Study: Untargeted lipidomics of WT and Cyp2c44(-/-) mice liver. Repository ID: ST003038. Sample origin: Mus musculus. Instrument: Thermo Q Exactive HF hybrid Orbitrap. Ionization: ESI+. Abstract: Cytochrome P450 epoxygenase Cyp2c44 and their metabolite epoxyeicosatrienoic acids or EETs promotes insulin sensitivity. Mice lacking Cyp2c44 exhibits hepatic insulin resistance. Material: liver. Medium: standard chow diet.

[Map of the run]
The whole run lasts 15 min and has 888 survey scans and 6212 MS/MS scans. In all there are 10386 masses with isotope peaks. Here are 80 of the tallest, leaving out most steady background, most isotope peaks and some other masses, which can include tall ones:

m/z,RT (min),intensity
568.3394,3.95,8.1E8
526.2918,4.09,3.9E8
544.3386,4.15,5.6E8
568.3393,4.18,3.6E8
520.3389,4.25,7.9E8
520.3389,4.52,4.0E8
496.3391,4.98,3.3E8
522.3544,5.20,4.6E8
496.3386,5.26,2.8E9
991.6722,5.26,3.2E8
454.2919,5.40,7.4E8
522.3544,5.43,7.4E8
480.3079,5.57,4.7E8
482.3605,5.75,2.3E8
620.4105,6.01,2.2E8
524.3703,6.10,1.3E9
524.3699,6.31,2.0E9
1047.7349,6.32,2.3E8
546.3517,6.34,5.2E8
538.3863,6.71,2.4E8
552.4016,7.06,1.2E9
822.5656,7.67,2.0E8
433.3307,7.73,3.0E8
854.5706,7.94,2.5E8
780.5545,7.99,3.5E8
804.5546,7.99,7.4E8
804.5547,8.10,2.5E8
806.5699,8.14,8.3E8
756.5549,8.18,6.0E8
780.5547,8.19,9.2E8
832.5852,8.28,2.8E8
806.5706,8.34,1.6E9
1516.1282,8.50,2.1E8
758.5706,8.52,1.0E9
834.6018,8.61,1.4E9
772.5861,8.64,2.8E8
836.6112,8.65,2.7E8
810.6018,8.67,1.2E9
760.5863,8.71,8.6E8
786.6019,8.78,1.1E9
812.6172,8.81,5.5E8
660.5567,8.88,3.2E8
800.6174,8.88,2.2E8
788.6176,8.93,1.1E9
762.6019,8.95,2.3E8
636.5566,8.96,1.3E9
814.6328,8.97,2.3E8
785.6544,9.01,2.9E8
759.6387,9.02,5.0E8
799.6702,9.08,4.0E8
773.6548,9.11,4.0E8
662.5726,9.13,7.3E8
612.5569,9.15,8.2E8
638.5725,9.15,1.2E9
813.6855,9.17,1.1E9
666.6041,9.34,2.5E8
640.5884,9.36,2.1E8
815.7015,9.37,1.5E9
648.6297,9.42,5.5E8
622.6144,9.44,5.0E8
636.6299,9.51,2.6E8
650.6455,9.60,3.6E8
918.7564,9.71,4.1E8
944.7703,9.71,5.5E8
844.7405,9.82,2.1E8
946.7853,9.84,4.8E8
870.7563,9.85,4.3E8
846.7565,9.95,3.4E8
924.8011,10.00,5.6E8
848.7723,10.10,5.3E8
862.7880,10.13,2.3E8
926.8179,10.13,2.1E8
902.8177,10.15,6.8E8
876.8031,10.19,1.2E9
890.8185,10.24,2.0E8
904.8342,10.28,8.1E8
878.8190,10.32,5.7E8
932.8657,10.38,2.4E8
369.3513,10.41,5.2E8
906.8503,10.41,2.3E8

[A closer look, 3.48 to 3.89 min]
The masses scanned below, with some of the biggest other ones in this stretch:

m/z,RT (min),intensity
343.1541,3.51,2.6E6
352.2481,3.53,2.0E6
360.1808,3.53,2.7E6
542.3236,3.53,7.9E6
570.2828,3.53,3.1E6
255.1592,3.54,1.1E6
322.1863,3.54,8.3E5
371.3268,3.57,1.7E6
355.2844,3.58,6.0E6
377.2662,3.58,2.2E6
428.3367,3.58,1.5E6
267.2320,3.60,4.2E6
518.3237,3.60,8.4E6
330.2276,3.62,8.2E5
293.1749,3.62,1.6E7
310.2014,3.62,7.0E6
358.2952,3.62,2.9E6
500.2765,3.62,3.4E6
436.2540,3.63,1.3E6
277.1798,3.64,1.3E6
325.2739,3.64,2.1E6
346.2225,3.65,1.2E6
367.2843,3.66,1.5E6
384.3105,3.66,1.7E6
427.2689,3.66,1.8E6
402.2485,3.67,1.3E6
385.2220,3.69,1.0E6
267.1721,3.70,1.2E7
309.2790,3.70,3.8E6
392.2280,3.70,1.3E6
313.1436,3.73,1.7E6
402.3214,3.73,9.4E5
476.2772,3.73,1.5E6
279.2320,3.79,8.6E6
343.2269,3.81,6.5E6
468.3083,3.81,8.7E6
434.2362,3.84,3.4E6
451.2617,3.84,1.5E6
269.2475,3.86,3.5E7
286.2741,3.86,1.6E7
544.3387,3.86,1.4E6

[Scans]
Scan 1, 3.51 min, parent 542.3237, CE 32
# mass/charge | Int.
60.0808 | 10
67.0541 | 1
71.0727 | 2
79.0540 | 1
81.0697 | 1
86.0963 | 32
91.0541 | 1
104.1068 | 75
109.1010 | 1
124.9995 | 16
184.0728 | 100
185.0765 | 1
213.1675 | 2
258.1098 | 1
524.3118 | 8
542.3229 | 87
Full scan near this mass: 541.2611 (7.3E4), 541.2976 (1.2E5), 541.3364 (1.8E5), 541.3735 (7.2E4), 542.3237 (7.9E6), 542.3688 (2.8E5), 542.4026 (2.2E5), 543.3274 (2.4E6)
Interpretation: Lipid: LPC 20:5 (C28H48NO7P, [M+H]+). The chain is known only by its carbons and double bonds.
Annotated peaks: 60.0808: C3H10N+ | 86.0963: C5H12N+ | 104.1068: C5H14NO+ | 124.9995: C2H6O4P+ | 184.0728: C5H15NO4P+ | 524.3118: C28H47NO6P+ (H2O lost) | 542.3229: C28H49NO7P+ (precursor)

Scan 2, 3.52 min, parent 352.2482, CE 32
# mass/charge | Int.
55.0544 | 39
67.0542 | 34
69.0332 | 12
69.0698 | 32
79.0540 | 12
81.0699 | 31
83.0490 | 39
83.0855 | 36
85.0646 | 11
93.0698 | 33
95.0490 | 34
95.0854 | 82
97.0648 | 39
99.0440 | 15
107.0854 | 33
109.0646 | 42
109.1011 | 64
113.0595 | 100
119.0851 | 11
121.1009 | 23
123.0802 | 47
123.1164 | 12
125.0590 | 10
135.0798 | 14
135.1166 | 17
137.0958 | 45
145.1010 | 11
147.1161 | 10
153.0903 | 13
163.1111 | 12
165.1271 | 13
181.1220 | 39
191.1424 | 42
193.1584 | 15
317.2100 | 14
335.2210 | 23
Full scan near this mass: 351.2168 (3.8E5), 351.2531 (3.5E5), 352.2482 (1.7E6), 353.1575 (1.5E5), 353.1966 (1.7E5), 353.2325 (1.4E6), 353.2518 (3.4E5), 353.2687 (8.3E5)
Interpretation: Ion formula C18H35NNaO4+; adduct and structure open. Another ion of the same compound would help confirm this.
Annotated peaks: 55.0544: C4H7+ | 67.0542: C5H7+ | 69.0332: C4H5O+ | 69.0698: C5H9+ | 79.0540: C6H7+ | 81.0699: C6H9+ | 83.0490: C5H7O+ | 83.0855: C6H11+ | 85.0646: C5H9O+ | 93.0698: C7H9+ | 95.0490: C6H7O+ | 95.0854: C7H11+ | 97.0648: C6H9O+ | 99.0440: C5H7O2+ | 107.0854: C8H11+ | 109.0646: C7H9O+ | 109.1011: C8H13+ | 113.0595: C6H9O2+ | 119.0851: C9H11+ | 125.0590: C7H9O2+ | 135.0798: C9H11O+ | 135.1166: C10H15+ | 137.0958: C9H13O+ | 145.1010: C11H13+ | 147.1161: C11H15+ | 153.0903: C9H13O2+ | 163.1111: C11H15O+ | 165.1271: C11H17O+ | 181.1220: C11H17O2+ | 191.1424: C13H19O+ | 193.1584: C13H21O+ | 335.2210: C18H32NaO4+ (NH3 lost)

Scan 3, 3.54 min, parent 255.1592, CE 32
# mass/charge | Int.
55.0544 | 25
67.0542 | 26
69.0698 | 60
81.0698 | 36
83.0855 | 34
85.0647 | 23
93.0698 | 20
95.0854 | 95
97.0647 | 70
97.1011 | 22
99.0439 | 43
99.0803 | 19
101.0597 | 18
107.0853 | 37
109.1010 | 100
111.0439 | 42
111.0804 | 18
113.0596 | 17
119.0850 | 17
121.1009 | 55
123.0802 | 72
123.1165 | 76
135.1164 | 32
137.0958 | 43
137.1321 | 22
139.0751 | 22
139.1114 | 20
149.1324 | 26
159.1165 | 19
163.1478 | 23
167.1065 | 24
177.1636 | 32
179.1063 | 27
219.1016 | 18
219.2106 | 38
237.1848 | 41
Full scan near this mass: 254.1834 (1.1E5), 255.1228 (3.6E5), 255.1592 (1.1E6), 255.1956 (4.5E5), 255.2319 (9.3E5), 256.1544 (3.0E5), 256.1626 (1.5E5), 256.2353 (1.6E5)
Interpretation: Best ion formula, uncertain: C14H23O4+. The spectrum may be mixed.
Annotated peaks: 55.0544: C4H7+ | 67.0542: C5H7+ | 69.0698: C5H9+ | 81.0698: C6H9+ | 83.0855: C6H11+ | 85.0647: C5H9O+ | 93.0698: C7H9+ | 95.0854: C7H11+ | 97.0647: C6H9O+ | 97.1011: C7H13+ | 99.0439: C5H7O2+ | 99.0803: C6H11O+ | 101.0597: C5H9O2+ | 107.0853: C8H11+ | 109.1010: C8H13+ | 111.0439: C6H7O2+ | 111.0804: C7H11O+ | 113.0596: C6H9O2+ | 119.0850: C9H11+ | 135.1164: C10H15+ | 137.0958: C9H13O+ | 137.1321: C10H17+ | 139.0751: C8H11O2+ | 139.1114: C9H15O+ | 149.1324: C11H17+ | 159.1165: C12H15+ | 163.1478: C12H19+ (C2H4O4 lost) | 167.1065: C10H15O2+ (C4H8O2 lost) | 177.1636: C13H21+ (CH2O4 lost) | 179.1063: C11H15O2+ (C3H8O2 lost)

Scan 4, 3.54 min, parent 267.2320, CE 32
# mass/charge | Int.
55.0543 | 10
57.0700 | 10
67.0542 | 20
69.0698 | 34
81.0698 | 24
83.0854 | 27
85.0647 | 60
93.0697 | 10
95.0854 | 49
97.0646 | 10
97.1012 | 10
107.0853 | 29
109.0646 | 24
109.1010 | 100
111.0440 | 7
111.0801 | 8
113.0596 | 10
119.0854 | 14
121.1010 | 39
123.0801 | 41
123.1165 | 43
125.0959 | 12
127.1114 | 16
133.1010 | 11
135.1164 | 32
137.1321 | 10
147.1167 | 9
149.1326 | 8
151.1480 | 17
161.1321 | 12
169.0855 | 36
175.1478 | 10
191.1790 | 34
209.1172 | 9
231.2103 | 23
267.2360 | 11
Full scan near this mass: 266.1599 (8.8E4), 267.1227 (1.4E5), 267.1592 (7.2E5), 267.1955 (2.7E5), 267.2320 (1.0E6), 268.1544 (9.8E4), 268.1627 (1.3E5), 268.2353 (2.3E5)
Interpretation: C17H31O2+; most likely C17H30O2 as [M+H]+. No structure assigned. The spectrum may be mixed.
Annotated peaks: 55.0543: C4H7+ | 57.0700: C4H9+ | 67.0542: C5H7+ | 69.0698: C5H9+ | 81.0698: C6H9+ | 83.0854: C6H11+ | 85.0647: C5H9O+ | 93.0697: C7H9+ | 95.0854: C7H11+ | 97.0646: C6H9O+ | 97.1012: C7H13+ | 107.0853: C8H11+ | 109.0646: C7H9O+ | 109.1010: C8H13+ | 111.0440: C6H7O2+ | 111.0801: C7H11O+ | 113.0596: C6H9O2+ | 119.0854: C9H11+ | 125.0959: C8H13O+ | 127.1114: C8H15O+ | 133.1010: C10H13+ | 135.1164: C10H15+ | 137.1321: C10H17+ | 149.1326: C11H17+ | 151.1480: C11H19+ | 191.1790: C14H23+ (C3H8O2 lost) | 231.2103: C17H27+ (2 H2O lost)

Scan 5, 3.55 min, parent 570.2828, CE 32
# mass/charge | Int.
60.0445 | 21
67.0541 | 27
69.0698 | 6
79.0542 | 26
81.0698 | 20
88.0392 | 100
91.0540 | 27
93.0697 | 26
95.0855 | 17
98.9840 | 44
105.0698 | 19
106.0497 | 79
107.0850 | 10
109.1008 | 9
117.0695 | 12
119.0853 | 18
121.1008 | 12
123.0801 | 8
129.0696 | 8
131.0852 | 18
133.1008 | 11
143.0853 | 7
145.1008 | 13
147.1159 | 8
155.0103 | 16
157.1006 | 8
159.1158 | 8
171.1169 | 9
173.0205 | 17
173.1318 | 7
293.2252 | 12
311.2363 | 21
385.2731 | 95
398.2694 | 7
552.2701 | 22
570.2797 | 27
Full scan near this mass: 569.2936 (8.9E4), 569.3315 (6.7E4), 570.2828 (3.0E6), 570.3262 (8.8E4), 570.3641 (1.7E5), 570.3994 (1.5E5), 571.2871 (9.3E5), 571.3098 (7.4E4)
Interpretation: A weak lead: LPS 22:6, C28H44NO9P, [M+H]+.
Annotated peaks: 60.0445: C2H6NO+ | 67.0541: C5H7+ | 69.0698: C5H9+ | 79.0542: C6H7+ | 81.0698: C6H9+ | 88.0392: C3H6NO2+ | 91.0540: C7H7+ | 93.0697: C7H9+ | 95.0855: C7H11+ | 98.9840: H4O4P+ | 105.0698: C8H9+ | 106.0497: C3H8NO3+ | 107.0850: C8H11+ | 109.1008: C8H13+ | 117.0695: C9H9+ | 119.0853: C9H11+ | 129.0696: C10H9+ | 131.0852: C10H11+ | 133.1008: C10H13+ | 143.0853: C11H11+ | 145.1008: C11H13+ | 147.1159: C11H15+ | 155.0103: C3H8O5P+ | 157.1006: C12H13+ | 159.1158: C12H15+ | 171.1169: C13H15+ | 173.0205: C3H10O6P+ | 173.1318: C13H17+ | 311.2363: C22H31O+ | 398.2694: C25H36NO3+ | 552.2701: C28H43NO8P+ (H2O lost) | 570.2797: C28H45NO9P+ (precursor)

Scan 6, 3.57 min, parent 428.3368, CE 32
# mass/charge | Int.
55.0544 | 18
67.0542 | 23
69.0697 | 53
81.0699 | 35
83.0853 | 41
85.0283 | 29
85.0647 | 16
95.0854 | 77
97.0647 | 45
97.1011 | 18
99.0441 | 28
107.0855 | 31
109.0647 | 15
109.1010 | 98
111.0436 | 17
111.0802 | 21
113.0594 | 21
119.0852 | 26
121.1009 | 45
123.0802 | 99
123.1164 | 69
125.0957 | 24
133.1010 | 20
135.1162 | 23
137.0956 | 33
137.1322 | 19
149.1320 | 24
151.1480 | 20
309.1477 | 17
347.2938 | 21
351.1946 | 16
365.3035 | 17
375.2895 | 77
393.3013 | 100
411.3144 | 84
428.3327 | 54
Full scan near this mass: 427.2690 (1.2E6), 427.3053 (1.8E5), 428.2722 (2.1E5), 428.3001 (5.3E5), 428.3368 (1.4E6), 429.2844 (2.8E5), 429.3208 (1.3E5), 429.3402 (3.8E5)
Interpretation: Formula candidates: C24H46NO5+, score 0.86. If C24H46NO5+: peaks explained: 393.3013 C24H41O4+, 375.2895 C24H39O3+, 365.3035 C23H41O3+, 347.2938 C23H39O2+, 151.1480 C11H19+, 149.1320 C11H17+, 137.1322 C10H17+, 137.0956 C9H13O+, 135.1162 C10H15+, 133.1010 C10H13+, 125.0957 C8H13O+, 119.0852 C9H11+, 113.0594 C6H9O2+, 111.0802 C7H11O+, 111.0436 C6H7O2+, 109.1010 C8H13+, 109.0647 C7H9O+, 107.0855 C8H11+, 99.0441 C5H7O2+, 97.1011 C7H13+, 97.0647 C6H9O+, 95.0854 C7H11+, 85.0647 C5H9O+, 85.0283 C4H5O2+, 83.0853 C6H11+, 81.0699 C6H9+, 69.0697 C5H9+, 67.0542 C5H7+, 55.0544 C4H7+. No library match.

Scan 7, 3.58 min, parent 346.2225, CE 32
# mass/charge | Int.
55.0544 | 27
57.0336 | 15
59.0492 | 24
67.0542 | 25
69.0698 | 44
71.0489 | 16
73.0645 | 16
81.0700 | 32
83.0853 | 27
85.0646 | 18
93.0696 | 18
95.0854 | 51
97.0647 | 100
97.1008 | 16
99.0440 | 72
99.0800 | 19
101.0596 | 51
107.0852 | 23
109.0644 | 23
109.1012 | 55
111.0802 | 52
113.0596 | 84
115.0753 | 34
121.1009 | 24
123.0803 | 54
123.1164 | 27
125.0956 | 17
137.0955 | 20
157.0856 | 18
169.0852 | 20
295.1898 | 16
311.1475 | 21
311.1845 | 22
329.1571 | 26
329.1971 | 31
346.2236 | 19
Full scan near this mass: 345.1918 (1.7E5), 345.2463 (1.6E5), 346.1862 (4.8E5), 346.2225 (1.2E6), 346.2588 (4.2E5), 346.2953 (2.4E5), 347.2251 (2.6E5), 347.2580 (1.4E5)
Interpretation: C17H32NO6+; most likely C17H28O6 as [M+NH4]+. No structure assigned. The spectrum may be mixed.
Annotated peaks: 55.0544: C4H7+ | 57.0336: C3H5O+ | 59.0492: C3H7O+ | 67.0542: C5H7+ | 69.0698: C5H9+ | 71.0489: C4H7O+ | 73.0645: C4H9O+ | 81.0700: C6H9+ | 83.0853: C6H11+ | 85.0646: C5H9O+ | 93.0696: C7H9+ | 95.0854: C7H11+ | 97.0647: C6H9O+ | 97.1008: C7H13+ | 99.0440: C5H7O2+ | 99.0800: C6H11O+ | 101.0596: C5H9O2+ | 107.0852: C8H11+ | 109.0644: C7H9O+ | 109.1012: C8H13+ | 111.0802: C7H11O+ | 113.0596: C6H9O2+ | 115.0753: C6H11O2+ | 125.0956: C8H13O+ | 137.0955: C9H13O+ | 157.0856: C8H13O3+ | 169.0852: C9H13O3+ | 311.1845: C17H27O5+ (H2O + NH3 lost) | 329.1971: C17H29O6+ (NH3 lost) | 346.2236: C17H32NO6+ (precursor)

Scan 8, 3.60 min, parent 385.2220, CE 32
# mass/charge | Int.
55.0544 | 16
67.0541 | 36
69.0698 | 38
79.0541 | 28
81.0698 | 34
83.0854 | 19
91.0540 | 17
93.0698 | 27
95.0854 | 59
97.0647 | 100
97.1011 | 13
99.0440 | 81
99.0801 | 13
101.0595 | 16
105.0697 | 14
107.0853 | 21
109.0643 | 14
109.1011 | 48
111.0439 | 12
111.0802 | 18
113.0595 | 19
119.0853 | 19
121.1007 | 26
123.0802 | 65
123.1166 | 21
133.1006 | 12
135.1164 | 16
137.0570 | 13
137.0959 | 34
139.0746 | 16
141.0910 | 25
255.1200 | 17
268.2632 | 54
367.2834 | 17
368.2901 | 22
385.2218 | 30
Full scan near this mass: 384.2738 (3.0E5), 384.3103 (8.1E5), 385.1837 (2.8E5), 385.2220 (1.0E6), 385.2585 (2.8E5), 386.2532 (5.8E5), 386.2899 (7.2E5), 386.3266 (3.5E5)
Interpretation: Best ion formula, uncertain: C20H33O7+. Another ion of the same compound would help confirm this. The spectrum may be mixed.
Annotated peaks: 55.0544: C4H7+ | 67.0541: C5H7+ | 69.0698: C5H9+ | 79.0541: C6H7+ | 81.0698: C6H9+ | 83.0854: C6H11+ | 91.0540: C7H7+ | 93.0698: C7H9+ | 95.0854: C7H11+ | 97.0647: C6H9O+ | 97.1011: C7H13+ | 99.0440: C5H7O2+ | 99.0801: C6H11O+ | 101.0595: C5H9O2+ | 105.0697: C8H9+ | 107.0853: C8H11+ | 109.0643: C7H9O+ | 109.1011: C8H13+ | 111.0439: C6H7O2+ | 111.0802: C7H11O+ | 113.0595: C6H9O2+ | 119.0853: C9H11+ | 133.1006: C10H13+ | 135.1164: C10H15+ | 137.0959: C9H13O+ | 139.0746: C8H11O2+ | 141.0910: C8H13O2+ | 385.2218: C20H33O7+ (precursor)

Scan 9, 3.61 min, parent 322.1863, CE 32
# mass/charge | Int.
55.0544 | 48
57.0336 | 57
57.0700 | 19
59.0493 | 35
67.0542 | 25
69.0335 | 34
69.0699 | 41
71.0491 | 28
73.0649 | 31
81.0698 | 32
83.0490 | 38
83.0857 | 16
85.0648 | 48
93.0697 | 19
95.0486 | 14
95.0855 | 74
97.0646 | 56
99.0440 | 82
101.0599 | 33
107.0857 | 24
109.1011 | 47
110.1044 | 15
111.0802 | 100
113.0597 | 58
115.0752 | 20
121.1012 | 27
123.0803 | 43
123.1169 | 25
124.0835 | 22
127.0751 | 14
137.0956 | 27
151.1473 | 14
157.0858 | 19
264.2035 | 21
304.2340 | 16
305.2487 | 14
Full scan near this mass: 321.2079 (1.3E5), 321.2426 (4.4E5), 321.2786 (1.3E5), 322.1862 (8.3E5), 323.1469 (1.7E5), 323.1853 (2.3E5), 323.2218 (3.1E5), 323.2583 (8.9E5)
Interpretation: C14H28NO7+; most likely C14H24O7 as [M+NH4]+. No structure assigned.
Annotated peaks: 55.0544: C4H7+ | 57.0336: C3H5O+ | 57.0700: C4H9+ | 59.0493: C3H7O+ | 67.0542: C5H7+ | 69.0335: C4H5O+ | 69.0699: C5H9+ | 71.0491: C4H7O+ | 73.0649: C4H9O+ | 81.0698: C6H9+ | 83.0490: C5H7O+ | 83.0857: C6H11+ | 85.0648: C5H9O+ | 93.0697: C7H9+ | 95.0486: C6H7O+ | 95.0855: C7H11+ | 97.0646: C6H9O+ | 99.0440: C5H7O2+ | 101.0599: C5H9O2+ | 107.0857: C8H11+ | 109.1011: C8H13+ | 111.0802: C7H11O+ | 113.0597: C6H9O2+ | 115.0752: C6H11O2+ | 127.0751: C7H11O2+ | 137.0956: C9H13O+ | 151.1473: C11H19+ | 157.0858: C8H13O3+

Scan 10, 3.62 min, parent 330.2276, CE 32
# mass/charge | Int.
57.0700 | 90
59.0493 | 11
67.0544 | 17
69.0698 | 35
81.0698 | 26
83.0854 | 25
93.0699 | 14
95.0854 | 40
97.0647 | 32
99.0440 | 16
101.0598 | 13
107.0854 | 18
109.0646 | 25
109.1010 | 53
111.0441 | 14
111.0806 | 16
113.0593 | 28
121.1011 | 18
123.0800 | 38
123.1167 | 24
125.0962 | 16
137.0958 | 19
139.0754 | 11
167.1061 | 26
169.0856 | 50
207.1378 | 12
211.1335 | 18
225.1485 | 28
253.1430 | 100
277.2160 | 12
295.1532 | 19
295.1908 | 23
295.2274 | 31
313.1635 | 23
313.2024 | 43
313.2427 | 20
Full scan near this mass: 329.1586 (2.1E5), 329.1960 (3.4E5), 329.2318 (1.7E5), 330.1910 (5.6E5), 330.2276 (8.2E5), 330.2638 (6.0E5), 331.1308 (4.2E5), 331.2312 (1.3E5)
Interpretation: C17H32NO5+; most likely C17H28O5 as [M+NH4]+. No structure assigned. The spectrum may be mixed.
Annotated peaks: 57.0700: C4H9+ | 59.0493: C3H7O+ | 67.0544: C5H7+ | 69.0698: C5H9+ | 81.0698: C6H9+ | 83.0854: C6H11+ | 93.0699: C7H9+ | 95.0854: C7H11+ | 97.0647: C6H9O+ | 99.0440: C5H7O2+ | 101.0598: C5H9O2+ | 107.0854: C8H11+ | 109.0646: C7H9O+ | 109.1010: C8H13+ | 111.0441: C6H7O2+ | 111.0806: C7H11O+ | 113.0593: C6H9O2+ | 125.0962: C8H13O+ | 137.0958: C9H13O+ | 139.0754: C8H11O2+ | 167.1061: C10H15O2+ | 169.0856: C9H13O3+ | 211.1335: C12H19O3+ | 225.1485: C13H21O3+ | 253.1430: C14H21O4+ | 295.1908: C17H27O4+ (H2O + NH3 lost) | 313.2024: C17H29O5+ (NH3 lost)

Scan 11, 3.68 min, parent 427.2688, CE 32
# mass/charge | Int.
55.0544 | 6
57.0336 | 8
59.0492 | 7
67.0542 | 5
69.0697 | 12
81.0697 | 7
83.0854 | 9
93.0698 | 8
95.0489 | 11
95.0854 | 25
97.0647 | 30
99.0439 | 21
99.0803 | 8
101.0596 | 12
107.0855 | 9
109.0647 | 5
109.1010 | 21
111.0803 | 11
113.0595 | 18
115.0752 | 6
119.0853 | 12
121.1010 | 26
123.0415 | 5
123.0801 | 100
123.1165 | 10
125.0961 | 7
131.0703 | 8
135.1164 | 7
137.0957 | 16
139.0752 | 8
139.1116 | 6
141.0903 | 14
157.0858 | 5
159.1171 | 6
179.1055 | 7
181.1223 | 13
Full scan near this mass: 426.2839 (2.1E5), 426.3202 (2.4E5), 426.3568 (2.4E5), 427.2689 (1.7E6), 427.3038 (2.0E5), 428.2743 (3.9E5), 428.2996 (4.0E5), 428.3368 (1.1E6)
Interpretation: Best ion formula, uncertain: C23H39O7+. Another ion of the same compound would help confirm this.
Annotated peaks: 55.0544: C4H7+ | 57.0336: C3H5O+ | 59.0492: C3H7O+ | 67.0542: C5H7+ | 69.0697: C5H9+ | 81.0697: C6H9+ | 83.0854: C6H11+ | 93.0698: C7H9+ | 95.0489: C6H7O+ | 95.0854: C7H11+ | 97.0647: C6H9O+ | 99.0439: C5H7O2+ | 99.0803: C6H11O+ | 101.0596: C5H9O2+ | 107.0855: C8H11+ | 109.0647: C7H9O+ | 109.1010: C8H13+ | 111.0803: C7H11O+ | 113.0595: C6H9O2+ | 115.0752: C6H11O2+ | 119.0853: C9H11+ | 125.0961: C8H13O+ | 131.0703: C6H11O3+ | 135.1164: C10H15+ | 137.0957: C9H13O+ | 139.0752: C8H11O2+ | 139.1116: C9H15O+ | 141.0903: C8H13O2+ | 157.0858: C8H13O3+ | 159.1171: C12H15+ | 179.1055: C11H15O2+ | 181.1223: C11H17O2+

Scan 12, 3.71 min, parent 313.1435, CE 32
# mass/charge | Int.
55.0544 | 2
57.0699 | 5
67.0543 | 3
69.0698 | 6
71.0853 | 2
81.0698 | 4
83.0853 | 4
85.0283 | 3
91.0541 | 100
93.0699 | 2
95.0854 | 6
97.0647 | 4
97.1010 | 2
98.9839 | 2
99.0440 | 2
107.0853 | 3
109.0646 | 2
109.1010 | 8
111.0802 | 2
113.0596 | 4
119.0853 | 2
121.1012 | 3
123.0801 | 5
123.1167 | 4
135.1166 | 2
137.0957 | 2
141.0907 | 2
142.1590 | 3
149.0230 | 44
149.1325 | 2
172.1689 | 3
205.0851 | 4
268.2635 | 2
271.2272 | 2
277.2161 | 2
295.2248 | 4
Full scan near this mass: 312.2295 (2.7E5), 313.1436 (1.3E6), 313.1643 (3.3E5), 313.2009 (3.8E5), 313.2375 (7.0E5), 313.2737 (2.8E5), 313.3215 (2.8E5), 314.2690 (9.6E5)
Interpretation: Likely Benzyl butyl phthalate, CCCCOC(=O)c1ccccc1C(=O)OCc1ccccc1 or a close isomer (C19H20O4, [M+H]+). The spectrum may be mixed.
Annotated peaks: 57.0699: C4H9+ | 69.0698: C5H9+ | 81.0698: C6H9+ | 83.0853: C6H11+ | 91.0541: C7H7+ | 95.0854: C7H11+ | 109.1010: C8H13+ | 149.0230: C8H5O3+ | 205.0851: C12H13O3+

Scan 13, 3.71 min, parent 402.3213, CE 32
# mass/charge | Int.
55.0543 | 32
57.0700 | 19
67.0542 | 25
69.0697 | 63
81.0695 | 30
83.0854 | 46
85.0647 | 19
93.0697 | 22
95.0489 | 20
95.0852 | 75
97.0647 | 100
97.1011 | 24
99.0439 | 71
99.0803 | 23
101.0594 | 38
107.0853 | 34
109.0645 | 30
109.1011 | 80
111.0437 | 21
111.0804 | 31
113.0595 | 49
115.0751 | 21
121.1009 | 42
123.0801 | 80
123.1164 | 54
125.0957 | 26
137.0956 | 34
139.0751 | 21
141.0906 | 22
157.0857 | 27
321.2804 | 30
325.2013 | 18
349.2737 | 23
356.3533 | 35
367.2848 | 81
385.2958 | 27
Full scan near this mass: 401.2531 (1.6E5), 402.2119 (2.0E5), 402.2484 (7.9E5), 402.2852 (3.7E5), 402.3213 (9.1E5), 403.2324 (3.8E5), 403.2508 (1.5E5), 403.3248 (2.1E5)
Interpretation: C22H44NO5+; most likely C22H40O5 as [M+NH4]+. No structure assigned. The spectrum may be mixed.
Annotated peaks: 55.0543: C4H7+ | 57.0700: C4H9+ | 67.0542: C5H7+ | 69.0697: C5H9+ | 81.0695: C6H9+ | 83.0854: C6H11+ | 85.0647: C5H9O+ | 93.0697: C7H9+ | 95.0489: C6H7O+ | 95.0852: C7H11+ | 97.0647: C6H9O+ | 97.1011: C7H13+ | 99.0439: C5H7O2+ | 99.0803: C6H11O+ | 101.0594: C5H9O2+ | 107.0853: C8H11+ | 109.0645: C7H9O+ | 109.1011: C8H13+ | 111.0437: C6H7O2+ | 111.0804: C7H11O+ | 113.0595: C6H9O2+ | 115.0751: C6H11O2+ | 125.0957: C8H13O+ | 137.0956: C9H13O+ | 139.0751: C8H11O2+ | 141.0906: C8H13O2+ | 157.0857: C8H13O3+ | 321.2804: C21H37O2+ | 349.2737: C22H37O3+ (2 H2O + NH3 lost) | 367.2848: C22H39O4+ (H2O + NH3 lost) | 385.2958: C22H41O5+ (NH3 lost)

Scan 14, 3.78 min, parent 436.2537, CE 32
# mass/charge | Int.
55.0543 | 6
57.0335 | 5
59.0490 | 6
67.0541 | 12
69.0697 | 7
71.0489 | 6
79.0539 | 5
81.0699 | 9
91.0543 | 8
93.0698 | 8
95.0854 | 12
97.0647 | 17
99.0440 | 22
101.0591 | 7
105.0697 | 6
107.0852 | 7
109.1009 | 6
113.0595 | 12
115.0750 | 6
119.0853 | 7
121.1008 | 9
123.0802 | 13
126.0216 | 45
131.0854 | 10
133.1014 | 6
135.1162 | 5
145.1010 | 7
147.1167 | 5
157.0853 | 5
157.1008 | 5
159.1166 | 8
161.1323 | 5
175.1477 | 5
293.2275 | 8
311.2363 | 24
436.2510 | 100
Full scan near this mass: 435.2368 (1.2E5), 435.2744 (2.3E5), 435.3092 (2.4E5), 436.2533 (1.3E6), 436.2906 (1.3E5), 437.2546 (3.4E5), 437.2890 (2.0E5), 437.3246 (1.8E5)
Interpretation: Best ion formula, uncertain: C20H38NO9+. A better scan would help confirm this.
Annotated peaks: 55.0543: C4H7+ | 57.0335: C3H5O+ | 59.0490: C3H7O+ | 67.0541: C5H7+ | 69.0697: C5H9+ | 71.0489: C4H7O+ | 79.0539: C6H7+ | 81.0699: C6H9+ | 91.0543: C7H7+ | 93.0698: C7H9+ | 95.0854: C7H11+ | 97.0647: C6H9O+ | 99.0440: C5H7O2+ | 101.0591: C5H9O2+ | 105.0697: C8H9+ | 107.0852: C8H11+ | 109.1009: C8H13+ | 113.0595: C6H9O2+ | 115.0750: C6H11O2+ | 119.0853: C9H11+ | 131.0854: C10H11+ | 133.1014: C10H13+ | 135.1162: C10H15+ | 145.1010: C11H13+ | 147.1167: C11H15+ | 157.0853: C8H13O3+ | 157.1008: C12H13+ | 159.1166: C12H15+ | 161.1323: C12H17+ | 175.1477: C13H19+ | 436.2510: C20H38NO9+ (precursor)

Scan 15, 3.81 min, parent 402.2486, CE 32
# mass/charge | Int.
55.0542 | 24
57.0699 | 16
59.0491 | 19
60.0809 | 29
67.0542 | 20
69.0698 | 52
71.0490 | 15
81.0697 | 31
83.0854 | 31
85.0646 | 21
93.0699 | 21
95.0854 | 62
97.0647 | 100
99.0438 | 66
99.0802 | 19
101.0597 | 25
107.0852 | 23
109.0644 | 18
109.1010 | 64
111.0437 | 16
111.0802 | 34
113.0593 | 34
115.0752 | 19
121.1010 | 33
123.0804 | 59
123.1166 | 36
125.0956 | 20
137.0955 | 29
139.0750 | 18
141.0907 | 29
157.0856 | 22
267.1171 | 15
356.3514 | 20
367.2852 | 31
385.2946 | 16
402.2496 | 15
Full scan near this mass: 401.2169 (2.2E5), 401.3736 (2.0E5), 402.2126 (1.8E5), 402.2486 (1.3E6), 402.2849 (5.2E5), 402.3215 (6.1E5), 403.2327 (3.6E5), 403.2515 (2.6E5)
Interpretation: Best ion formula, uncertain: C20H36NO7+. The spectrum may be mixed.
Annotated peaks: 55.0542: C4H7+ | 57.0699: C4H9+ | 59.0491: C3H7O+ | 67.0542: C5H7+ | 69.0698: C5H9+ | 71.0490: C4H7O+ | 81.0697: C6H9+ | 83.0854: C6H11+ | 85.0646: C5H9O+ | 93.0699: C7H9+ | 95.0854: C7H11+ | 97.0647: C6H9O+ | 99.0438: C5H7O2+ | 99.0802: C6H11O+ | 101.0597: C5H9O2+ | 107.0852: C8H11+ | 109.0644: C7H9O+ | 109.1010: C8H13+ | 111.0437: C6H7O2+ | 111.0802: C7H11O+ | 113.0593: C6H9O2+ | 115.0752: C6H11O2+ | 125.0956: C8H13O+ | 137.0955: C9H13O+ | 139.0750: C8H11O2+ | 141.0907: C8H13O2+ | 157.0856: C8H13O3+ | 402.2496: C20H36NO7+ (precursor)

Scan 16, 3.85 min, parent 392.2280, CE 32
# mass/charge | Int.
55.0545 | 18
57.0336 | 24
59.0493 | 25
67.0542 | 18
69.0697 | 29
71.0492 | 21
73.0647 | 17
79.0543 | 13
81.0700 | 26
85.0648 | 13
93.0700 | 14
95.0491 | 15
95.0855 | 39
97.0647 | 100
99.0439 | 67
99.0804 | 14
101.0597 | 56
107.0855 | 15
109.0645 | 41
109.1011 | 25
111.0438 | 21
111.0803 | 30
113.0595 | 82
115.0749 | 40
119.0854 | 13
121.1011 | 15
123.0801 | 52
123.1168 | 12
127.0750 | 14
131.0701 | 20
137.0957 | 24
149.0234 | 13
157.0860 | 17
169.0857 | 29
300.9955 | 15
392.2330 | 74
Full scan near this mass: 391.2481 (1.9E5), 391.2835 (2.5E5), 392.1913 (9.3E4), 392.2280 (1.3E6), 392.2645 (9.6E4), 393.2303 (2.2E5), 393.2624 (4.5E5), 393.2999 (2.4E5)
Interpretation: Formula candidates: C18H34NO8+, score 0.78; C22H34NO3S+, score 0.10. If C18H34NO8+: peaks explained: 169.0857 C9H13O3+, 157.0860 C8H13O3+, 149.0234 C8H5O3+, 137.0957 C9H13O+, 131.0701 C6H11O3+, 127.0750 C7H11O2+, 119.0854 C9H11+, 115.0749 C6H11O2+, 113.0595 C6H9O2+, 111.0803 C7H11O+, 111.0438 C6H7O2+, 109.1011 C8H13+, 109.0645 C7H9O+, 107.0855 C8H11+, 101.0597 C5H9O2+, 99.0804 C6H11O+, 99.0439 C5H7O2+, 97.0647 C6H9O+, 95.0855 C7H11+, 95.0491 C6H7O+, 93.0700 C7H9+, 85.0648 C5H9O+, 81.0700 C6H9+, 79.0543 C6H7+, 73.0647 C4H9O+, 71.0492 C4H7O+, 69.0697 C5H9+, 67.0542 C5H7+, 59.0493 C3H7O+, 57.0336 C3H5O+, 55.0545 C4H7+. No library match.

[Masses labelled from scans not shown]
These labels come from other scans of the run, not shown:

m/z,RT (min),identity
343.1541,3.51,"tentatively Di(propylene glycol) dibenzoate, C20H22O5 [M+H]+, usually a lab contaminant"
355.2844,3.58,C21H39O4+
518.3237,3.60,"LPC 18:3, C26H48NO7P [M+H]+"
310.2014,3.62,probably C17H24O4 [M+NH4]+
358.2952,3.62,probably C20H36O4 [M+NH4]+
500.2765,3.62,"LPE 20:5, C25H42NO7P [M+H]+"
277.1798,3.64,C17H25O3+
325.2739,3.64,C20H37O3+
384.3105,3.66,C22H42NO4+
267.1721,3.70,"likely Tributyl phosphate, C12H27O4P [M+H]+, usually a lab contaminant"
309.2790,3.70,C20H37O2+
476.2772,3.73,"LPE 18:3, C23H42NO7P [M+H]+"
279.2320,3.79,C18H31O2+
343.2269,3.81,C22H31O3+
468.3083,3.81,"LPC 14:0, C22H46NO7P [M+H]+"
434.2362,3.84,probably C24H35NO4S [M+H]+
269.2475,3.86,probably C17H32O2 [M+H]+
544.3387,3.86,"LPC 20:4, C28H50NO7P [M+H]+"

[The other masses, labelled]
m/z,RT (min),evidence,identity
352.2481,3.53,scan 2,probably C18H35NNaO4+
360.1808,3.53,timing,"probably [M+NH4]+ of the molecule that gives 343.1541 (tentatively Di(propylene glycol) dibenzoate), usually a lab contaminant"
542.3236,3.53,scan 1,"LPC 20:5, C28H48NO7P [M+H]+"
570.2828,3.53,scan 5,"tentatively LPS 22:6, C28H44NO9P [M+H]+"
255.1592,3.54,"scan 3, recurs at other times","tentatively C14H23O4+ (the spectrum may be mixed) (perhaps background, or a peak's tail)"
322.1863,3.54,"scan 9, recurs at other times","probably C14H24O7 [M+NH4]+ (perhaps background, or a peak's tail)"
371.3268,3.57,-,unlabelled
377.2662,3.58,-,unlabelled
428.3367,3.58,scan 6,unlabelled
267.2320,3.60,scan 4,probably C17H30O2 [M+H]+ (the spectrum may be mixed)
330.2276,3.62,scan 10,probably C17H28O5 [M+NH4]+ (the spectrum may be mixed)
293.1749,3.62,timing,probably [M+H]+ of the molecule that gives 310.2014 (C17H24O4)
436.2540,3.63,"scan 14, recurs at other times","tentatively C20H38NO9+ (perhaps background, or a peak's tail)"
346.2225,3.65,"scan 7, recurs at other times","probably C17H28O6 [M+NH4]+ (the spectrum may be mixed) (perhaps background, or a peak's tail)"
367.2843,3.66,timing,probably [M+H-H2O]+ of the molecule that gives 402.3214 (C22H40O5)
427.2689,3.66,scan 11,tentatively C23H39O7+
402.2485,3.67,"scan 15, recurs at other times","tentatively C20H36NO7+ (the spectrum may be mixed) (perhaps background, or a peak's tail)"
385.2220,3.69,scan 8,tentatively C20H33O7+ (the spectrum may be mixed)
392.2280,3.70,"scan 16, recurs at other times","unlabelled (perhaps background, or a peak's tail)"
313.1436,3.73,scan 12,"likely Benzyl butyl phthalate or an isomer, C19H20O4 [M+H]+ (the spectrum may be mixed), usually a lab contaminant"
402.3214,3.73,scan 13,probably C22H40O5 [M+NH4]+ (the spectrum may be mixed)
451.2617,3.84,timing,probably [M+NH4]+ of the molecule that gives 434.2362 (C24H35NO4S)
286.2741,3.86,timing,probably [M+NH4]+ of the molecule that gives 269.2475 (C17H32O2)

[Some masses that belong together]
- At 3.51 min, 2 masses probably come from one molecule, tentatively Di(propylene glycol) dibenzoate (C20H22O5), usually a lab contaminant: 343.1541 [M+H]+ and 360.1808 [M+NH4]+.
- At 3.62 min, 2 masses probably come from one molecule, C17H24O4: 310.2014 [M+NH4]+ and 293.1749 [M+H]+.
- At 3.73 min, 2 masses probably come from one molecule, C22H40O5: 402.3214 [M+NH4]+ and 367.2843 [M+H-H2O]+.
- At 3.84 min, 2 masses probably come from one molecule, C24H35NO4S: 434.2362 [M+H]+ and 451.2617 [M+NH4]+.
- At 3.86 min, 2 masses probably come from one molecule, C17H32O2: 269.2475 [M+H]+ and 286.2741 [M+NH4]+.